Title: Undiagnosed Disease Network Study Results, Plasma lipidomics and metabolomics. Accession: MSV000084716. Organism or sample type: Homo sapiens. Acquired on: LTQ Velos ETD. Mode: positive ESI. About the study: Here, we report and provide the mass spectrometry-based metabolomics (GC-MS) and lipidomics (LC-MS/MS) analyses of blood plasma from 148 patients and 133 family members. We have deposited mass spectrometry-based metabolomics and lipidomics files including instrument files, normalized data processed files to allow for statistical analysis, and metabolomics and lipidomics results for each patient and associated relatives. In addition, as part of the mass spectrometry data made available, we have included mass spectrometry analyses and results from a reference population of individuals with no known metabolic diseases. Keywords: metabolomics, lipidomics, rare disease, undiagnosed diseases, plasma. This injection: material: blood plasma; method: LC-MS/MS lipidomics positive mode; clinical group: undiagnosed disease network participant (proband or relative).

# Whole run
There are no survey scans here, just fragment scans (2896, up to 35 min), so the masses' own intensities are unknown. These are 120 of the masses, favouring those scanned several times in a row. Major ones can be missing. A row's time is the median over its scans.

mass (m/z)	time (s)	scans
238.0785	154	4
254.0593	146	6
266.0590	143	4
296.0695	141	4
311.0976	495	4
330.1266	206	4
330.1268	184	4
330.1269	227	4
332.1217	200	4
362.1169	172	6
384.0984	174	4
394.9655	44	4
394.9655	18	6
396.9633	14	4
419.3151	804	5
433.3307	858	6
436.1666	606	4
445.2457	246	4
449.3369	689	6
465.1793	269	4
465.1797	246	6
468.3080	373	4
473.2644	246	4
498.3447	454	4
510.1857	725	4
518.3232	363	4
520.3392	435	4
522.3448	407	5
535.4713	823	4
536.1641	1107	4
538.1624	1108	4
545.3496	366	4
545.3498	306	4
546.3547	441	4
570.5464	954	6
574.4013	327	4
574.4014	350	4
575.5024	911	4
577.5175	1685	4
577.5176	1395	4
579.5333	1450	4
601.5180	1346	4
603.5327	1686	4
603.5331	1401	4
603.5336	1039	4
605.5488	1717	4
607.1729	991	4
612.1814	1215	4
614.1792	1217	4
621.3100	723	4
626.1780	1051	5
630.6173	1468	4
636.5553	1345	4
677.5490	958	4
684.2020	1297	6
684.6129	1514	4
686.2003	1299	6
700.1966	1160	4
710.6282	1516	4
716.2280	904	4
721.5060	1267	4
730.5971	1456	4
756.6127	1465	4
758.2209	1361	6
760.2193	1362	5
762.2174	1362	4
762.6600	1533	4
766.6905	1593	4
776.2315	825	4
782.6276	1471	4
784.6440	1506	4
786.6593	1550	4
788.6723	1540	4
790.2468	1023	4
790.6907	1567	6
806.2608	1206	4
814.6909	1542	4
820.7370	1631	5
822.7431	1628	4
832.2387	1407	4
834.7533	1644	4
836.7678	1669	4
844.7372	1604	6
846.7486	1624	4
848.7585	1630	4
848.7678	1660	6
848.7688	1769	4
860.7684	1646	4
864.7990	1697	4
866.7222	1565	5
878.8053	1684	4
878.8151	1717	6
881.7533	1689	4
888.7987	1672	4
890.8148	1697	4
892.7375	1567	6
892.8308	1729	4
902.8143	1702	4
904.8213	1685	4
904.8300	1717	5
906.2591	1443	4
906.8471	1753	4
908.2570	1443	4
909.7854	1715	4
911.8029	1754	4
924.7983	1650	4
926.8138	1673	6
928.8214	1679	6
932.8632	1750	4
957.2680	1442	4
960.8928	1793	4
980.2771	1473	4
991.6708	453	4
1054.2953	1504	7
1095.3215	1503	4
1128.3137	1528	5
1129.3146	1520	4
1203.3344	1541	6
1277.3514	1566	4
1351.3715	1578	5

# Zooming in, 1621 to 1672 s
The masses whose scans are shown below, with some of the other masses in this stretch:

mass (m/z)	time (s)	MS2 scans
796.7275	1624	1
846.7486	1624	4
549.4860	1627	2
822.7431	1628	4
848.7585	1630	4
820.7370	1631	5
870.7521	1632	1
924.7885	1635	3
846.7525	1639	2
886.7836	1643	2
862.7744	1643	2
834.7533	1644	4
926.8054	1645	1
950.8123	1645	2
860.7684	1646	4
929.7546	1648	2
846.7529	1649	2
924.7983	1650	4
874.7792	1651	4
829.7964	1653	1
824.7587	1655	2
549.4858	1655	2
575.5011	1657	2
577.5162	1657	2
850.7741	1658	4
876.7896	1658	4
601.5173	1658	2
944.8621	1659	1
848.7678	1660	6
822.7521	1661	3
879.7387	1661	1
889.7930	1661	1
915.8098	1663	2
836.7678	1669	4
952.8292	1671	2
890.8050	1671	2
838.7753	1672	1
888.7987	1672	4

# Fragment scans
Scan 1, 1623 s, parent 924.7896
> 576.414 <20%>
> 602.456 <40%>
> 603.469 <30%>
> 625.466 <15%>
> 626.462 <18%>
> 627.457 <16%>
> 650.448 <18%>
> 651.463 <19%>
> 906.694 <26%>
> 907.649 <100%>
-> Tentative composition C59H104NO6+. What was isolated is the M+2 isotope of that ion.

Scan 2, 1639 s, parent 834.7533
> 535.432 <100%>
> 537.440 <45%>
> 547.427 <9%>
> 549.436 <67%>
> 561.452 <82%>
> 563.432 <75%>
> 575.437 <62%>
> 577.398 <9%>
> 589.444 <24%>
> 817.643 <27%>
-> The ion is C52H100NO6+. This scan alone may not settle the call. Much of the strong signal is not assigned to this ion.

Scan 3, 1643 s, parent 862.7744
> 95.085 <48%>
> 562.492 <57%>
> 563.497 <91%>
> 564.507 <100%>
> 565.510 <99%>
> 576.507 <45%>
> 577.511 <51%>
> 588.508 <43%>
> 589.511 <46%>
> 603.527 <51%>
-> Tentative composition C54H102NO6+. What was isolated is the M+2 isotope of that ion.

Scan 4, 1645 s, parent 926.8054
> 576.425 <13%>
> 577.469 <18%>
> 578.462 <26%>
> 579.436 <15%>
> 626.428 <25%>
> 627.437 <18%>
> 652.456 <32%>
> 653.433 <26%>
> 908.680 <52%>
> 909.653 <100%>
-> The ion is C59H106NO6+. What was isolated is the M+2 isotope of that ion.

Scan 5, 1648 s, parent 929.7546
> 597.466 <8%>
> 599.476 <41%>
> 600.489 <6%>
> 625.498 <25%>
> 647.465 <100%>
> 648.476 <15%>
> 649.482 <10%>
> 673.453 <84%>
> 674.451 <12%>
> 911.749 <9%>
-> The ion is C59H102NaO6+. This scan alone may not settle the call.

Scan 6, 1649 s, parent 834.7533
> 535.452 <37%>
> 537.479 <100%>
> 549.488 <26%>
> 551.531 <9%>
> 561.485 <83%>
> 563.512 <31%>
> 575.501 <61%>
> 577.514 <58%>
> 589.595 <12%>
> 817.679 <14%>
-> Lipid: TG 49:2 (C52H96O6, [M+NH4]+).
Peak formulas, by exact mass: 575.501 C37H67O4+; 561.485 C36H65O4+; 549.488 C35H65O4+

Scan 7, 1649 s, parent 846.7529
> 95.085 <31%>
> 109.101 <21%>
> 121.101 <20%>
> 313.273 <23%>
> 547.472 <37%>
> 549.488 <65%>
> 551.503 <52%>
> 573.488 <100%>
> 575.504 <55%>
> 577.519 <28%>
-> Level 3: TG 50:3 | C53H96O6 | [M+NH4]+. Only the total of carbons and double bonds is known.
Peak formulas, by exact mass: 577.519 C37H69O4+; 575.504 C37H67O4+; 573.488 C37H65O4+; 551.503 C35H67O4+; 549.488 C35H65O4+; 547.472 C35H63O4+; 313.273 C19H37O3+; 121.101 C9H13+; 109.101 C8H13+; 95.085 C7H11+

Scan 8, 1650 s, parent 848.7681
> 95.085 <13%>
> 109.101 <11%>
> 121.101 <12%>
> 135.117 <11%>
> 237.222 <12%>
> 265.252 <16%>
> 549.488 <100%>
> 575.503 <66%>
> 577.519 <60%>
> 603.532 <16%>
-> Lipid: TG 50:2 (C53H98O6, [M+NH4]+).
Peak formulas, by exact mass: 603.532 C39H71O4+; 577.519 C37H69O4+; 575.503 C37H67O4+; 549.488 C35H65O4+; 265.252 C18H33O+; 237.222 C16H29O+; 135.117 C10H15+; 121.101 C9H13+; 109.101 C8H13+; 95.085 C7H11+

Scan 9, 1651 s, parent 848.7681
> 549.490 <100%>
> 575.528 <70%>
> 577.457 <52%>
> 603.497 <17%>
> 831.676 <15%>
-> The ion is C53H102NO6+. Likely class: Glycerolipids.
Peak formulas, by exact mass: 575.528 C37H69NO3+•; 549.490 C35H65O4+

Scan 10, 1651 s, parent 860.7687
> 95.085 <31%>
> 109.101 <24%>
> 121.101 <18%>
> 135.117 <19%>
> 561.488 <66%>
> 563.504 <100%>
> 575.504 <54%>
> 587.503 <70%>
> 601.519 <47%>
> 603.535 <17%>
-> Level 3: TG 51:3 | C54H98O6 | [M+NH4]+.
Peak formulas, by exact mass: 603.535 C39H71O4+; 601.519 C39H69O4+; 587.503 C38H67O4+; 575.504 C37H67O4+; 563.504 C36H67O4+; 561.488 C36H65O4+; 135.117 C10H15+; 121.101 C9H13+; 109.101 C8H13+; 95.085 C7H11+

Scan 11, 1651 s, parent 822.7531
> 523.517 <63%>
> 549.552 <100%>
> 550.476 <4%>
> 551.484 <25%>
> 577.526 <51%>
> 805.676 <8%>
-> Tentative composition C51H100NO6+. This scan alone may not settle the call.

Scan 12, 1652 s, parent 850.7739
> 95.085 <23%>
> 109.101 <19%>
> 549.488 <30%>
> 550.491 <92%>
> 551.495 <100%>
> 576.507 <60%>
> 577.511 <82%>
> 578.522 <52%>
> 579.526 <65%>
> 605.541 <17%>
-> The ion is C53H102NO6+. What was isolated is the M+2 isotope of that ion.

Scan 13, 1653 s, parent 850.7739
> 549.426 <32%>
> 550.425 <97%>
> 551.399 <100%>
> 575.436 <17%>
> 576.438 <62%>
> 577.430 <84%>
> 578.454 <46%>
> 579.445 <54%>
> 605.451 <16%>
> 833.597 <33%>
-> Tentative composition C53H102NO6+. What was isolated is the M+2 isotope of that ion.

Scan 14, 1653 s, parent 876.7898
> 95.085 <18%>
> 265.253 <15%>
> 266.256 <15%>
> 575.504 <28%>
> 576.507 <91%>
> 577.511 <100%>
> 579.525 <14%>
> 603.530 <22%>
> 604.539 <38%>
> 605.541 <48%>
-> Tentative composition C55H104NO6+. What was isolated is the M+2 isotope of that ion.

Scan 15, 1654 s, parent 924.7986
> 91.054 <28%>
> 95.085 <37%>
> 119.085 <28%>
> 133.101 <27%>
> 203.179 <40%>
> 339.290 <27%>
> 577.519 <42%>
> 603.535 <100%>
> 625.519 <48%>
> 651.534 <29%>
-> Level 3: TG 56:6 | C59H102O6 | [M+NH4]+.
Peak formulas, by exact mass: 651.534 C43H71O4+; 625.519 C41H69O4+; 603.535 C39H71O4+; 577.519 C37H69O4+; 339.290 C21H39O3+; 203.179 C15H23+; 133.101 C10H13+; 119.085 C9H11+; 95.085 C7H11+; 91.054 C7H7+

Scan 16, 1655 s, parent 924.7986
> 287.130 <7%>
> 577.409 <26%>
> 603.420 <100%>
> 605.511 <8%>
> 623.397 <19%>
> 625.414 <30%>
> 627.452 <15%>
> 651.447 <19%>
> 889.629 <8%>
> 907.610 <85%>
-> Tentative composition C59H106NO6+. Much of the strong signal is not assigned to this ion.

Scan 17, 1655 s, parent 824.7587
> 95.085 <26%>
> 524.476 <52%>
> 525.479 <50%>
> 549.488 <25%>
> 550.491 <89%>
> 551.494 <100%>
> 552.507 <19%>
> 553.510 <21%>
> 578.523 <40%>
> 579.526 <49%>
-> Tentative composition C51H100NO6+. What was isolated is the M+2 isotope of that ion.

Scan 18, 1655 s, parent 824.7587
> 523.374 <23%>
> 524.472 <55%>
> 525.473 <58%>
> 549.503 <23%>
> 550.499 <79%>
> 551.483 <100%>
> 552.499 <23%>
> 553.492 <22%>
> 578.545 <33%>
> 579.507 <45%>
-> The ion is C51H100NO6+. What was isolated is the M+2 isotope of that ion.

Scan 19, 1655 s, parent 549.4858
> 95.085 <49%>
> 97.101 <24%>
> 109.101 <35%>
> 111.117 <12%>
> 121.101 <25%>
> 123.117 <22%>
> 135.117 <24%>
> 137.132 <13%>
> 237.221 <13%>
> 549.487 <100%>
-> The ion is C35H65O4+. Likely class: Glycerolipids.
Peak formulas, by exact mass: 549.487 precursor; 237.221 C16H29O+; 137.132 C10H17+; 135.117 C10H15+; 123.117 C9H15+; 121.101 C9H13+; 111.117 C8H15+; 109.101 C8H13+; 97.101 C7H13+; 95.085 C7H11+

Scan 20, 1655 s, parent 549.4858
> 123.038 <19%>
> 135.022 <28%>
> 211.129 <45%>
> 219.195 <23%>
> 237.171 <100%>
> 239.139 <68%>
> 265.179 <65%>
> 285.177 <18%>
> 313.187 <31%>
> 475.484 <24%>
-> The ion is C35H65O4+. This scan alone may not settle the call. Much of the strong signal is not assigned to this ion.

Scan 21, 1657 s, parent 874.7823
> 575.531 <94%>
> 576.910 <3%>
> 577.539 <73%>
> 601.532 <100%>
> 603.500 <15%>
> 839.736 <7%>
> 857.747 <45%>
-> The ion is C55H104NO6+. This scan alone may not settle the call.

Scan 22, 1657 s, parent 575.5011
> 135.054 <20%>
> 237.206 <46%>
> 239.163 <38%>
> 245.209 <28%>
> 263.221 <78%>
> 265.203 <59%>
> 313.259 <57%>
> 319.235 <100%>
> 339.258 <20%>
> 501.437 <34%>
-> The ion is C37H67O4+. This scan alone may not settle the call. Much of the strong signal is not assigned to this ion.

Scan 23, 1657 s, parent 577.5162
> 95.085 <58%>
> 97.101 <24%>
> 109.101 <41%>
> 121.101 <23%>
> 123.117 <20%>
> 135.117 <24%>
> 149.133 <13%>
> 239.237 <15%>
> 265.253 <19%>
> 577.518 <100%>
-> The ion is C37H69O4+. Likely class: Glycerolipids.
Peak formulas, by exact mass: 577.518 precursor; 265.253 C18H33O+; 239.237 C16H31O+; 149.133 C11H17+; 135.117 C10H15+; 123.117 C9H15+; 121.101 C9H13+; 109.101 C8H13+; 97.101 C7H13+; 95.085 C7H11+

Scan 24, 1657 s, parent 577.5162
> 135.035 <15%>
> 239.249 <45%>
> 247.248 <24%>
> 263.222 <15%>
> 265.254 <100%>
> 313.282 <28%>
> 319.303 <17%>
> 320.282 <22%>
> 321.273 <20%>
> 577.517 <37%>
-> Tentative composition C37H69O4+. This scan alone may not settle the call. Much of the strong signal is not assigned to this ion.

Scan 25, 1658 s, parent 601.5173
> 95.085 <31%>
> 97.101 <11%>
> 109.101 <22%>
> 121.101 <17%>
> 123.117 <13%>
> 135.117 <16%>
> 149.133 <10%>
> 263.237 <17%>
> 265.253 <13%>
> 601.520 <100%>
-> Tentative composition C39H69O4+.
Peak formulas, by exact mass: 601.520 precursor; 265.253 C18H33O+; 263.237 C18H31O+; 149.133 C11H17+; 135.117 C10H15+; 123.117 C9H15+; 121.101 C9H13+; 109.101 C8H13+; 97.101 C7H13+; 95.085 C7H11+

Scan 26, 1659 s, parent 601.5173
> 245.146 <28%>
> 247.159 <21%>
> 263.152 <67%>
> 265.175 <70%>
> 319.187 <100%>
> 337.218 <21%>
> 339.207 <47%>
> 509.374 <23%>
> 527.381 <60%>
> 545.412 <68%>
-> Tentative composition C39H69O4+. This scan alone may not settle the call. Much of the strong signal is not assigned to this ion.

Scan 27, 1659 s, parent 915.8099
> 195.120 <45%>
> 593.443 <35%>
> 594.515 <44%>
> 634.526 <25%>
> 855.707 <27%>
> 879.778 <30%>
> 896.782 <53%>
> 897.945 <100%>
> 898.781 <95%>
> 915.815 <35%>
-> Tentative composition C57H107N2O6+. Another ion of the same compound would help confirm this. Much of the strong signal is not assigned to this ion.

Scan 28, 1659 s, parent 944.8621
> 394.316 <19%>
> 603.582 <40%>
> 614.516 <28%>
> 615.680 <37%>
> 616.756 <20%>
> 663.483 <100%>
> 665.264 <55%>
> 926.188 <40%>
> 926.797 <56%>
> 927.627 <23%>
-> Tentative composition C60H114NO6+. Much of the strong signal is not assigned to this ion.

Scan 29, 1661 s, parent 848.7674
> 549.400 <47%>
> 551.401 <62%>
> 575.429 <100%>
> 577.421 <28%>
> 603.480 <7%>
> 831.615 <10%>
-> Tentative composition C53H102NO6+. Much of the strong signal is not assigned to this ion.

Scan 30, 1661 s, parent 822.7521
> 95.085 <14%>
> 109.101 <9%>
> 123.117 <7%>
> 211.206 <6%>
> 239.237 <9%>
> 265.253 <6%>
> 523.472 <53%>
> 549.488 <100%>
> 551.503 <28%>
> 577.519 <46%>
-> triacylglycerol; TG 48:1; C51H96O6; [M+NH4]+.
Peak formulas, by exact mass: 577.519 C37H69O4+; 551.503 C35H67O4+; 549.488 C35H65O4+; 523.472 C33H63O4+; 265.253 C18H33O+; 239.237 C16H31O+; 211.206 C14H27O+; 123.117 C9H15+; 109.101 C8H13+; 95.085 C7H11+

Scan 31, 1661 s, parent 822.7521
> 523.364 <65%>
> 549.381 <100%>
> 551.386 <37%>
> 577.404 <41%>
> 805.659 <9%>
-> Tentative composition C51H100NO6+. Much of the strong signal is not assigned to this ion.

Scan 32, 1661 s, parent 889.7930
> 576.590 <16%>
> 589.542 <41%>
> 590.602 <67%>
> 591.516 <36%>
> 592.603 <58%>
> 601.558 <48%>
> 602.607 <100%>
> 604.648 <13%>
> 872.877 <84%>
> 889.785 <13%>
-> Tentative composition C55H105N2O6+. Another ion of the same compound would help confirm this.

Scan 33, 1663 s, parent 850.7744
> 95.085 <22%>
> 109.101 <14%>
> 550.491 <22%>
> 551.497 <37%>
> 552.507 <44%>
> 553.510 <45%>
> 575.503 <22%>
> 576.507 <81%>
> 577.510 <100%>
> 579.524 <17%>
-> The ion is C53H102NO6+. What was isolated is the M+2 isotope of that ion.

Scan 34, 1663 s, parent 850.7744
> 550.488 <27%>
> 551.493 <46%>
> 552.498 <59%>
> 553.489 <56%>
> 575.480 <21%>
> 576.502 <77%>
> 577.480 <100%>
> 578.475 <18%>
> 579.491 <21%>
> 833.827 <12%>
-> Tentative composition C53H102NO6+. What was isolated is the M+2 isotope of that ion.

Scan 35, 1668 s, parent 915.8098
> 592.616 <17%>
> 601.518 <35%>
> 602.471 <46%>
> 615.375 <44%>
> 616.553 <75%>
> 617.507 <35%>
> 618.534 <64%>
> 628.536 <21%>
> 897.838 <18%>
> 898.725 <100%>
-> Tentative composition C57H107N2O6+. Another ion of the same compound would help confirm this.

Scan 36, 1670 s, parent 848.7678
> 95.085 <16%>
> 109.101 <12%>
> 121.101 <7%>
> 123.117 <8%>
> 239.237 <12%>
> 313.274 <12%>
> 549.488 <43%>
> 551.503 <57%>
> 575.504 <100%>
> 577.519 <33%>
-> Lipid: TG 50:2 (C53H98O6, [M+NH4]+). Only the total of carbons and double bonds is known.
Peak formulas, by exact mass: 577.519 C37H69O4+; 575.504 C37H67O4+; 551.503 C35H67O4+; 549.488 C35H65O4+; 313.274 C19H37O3+; 239.237 C16H31O+; 123.117 C9H15+; 121.101 C9H13+; 109.101 C8H13+; 95.085 C7H11+

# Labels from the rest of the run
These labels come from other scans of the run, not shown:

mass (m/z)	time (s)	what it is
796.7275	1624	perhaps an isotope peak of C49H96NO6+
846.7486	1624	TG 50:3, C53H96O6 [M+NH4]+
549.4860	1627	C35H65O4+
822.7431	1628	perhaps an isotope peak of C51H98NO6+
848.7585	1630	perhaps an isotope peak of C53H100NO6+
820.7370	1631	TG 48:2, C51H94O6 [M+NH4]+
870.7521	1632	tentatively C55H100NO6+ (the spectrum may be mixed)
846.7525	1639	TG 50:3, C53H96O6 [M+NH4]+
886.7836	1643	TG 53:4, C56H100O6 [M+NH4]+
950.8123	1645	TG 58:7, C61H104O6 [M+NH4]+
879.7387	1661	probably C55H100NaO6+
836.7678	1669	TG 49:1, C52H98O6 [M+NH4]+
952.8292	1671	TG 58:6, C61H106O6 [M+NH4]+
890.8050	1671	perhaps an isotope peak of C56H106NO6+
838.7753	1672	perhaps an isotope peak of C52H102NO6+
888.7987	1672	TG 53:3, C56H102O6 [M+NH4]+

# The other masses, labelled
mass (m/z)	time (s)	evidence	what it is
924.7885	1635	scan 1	perhaps an isotope peak of C59H104NO6+
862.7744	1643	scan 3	perhaps an isotope peak of C54H102NO6+
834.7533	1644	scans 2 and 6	TG 49:2, C52H96O6 [M+NH4]+
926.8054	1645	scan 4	perhaps an isotope peak of C59H106NO6+
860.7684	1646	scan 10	TG 51:3, C54H98O6 [M+NH4]+
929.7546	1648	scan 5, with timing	probably [M+Na]+ of the molecule that gives 924.7983 (TG 56:6)
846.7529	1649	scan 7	TG 50:3, C53H96O6 [M+NH4]+
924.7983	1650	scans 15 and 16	TG 56:6, C59H102O6 [M+NH4]+
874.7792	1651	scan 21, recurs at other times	probably C55H104NO6+ (perhaps background, or a peak's tail)
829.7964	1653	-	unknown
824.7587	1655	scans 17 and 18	perhaps an isotope peak of C51H100NO6+
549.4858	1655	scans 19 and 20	C35H65O4+
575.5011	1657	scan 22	probably C37H67O4+ (the spectrum may be mixed)
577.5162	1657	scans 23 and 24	C37H69O4+
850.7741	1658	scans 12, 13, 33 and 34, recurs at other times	perhaps an isotope peak of C53H102NO6+ (perhaps background, or a peak's tail)
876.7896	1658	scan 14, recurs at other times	perhaps an isotope peak of C55H104NO6+ (perhaps background, or a peak's tail)
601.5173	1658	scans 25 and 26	tentatively C39H69O4+
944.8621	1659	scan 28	tentatively C60H114NO6+ (the spectrum may be mixed)
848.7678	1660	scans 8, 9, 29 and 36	TG 50:2, C53H98O6 [M+NH4]+
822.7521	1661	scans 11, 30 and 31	TG 48:1, C51H96O6 [M+NH4]+
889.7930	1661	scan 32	tentatively C55H105N2O6+
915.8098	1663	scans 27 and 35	tentatively C57H107N2O6+ (the spectrum may be mixed)

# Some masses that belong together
- At 1650 s, 2 masses probably come from one molecule, TG 56:6 (C59H102O6): 924.7983 [M+NH4]+ and 929.7546 [M+Na]+.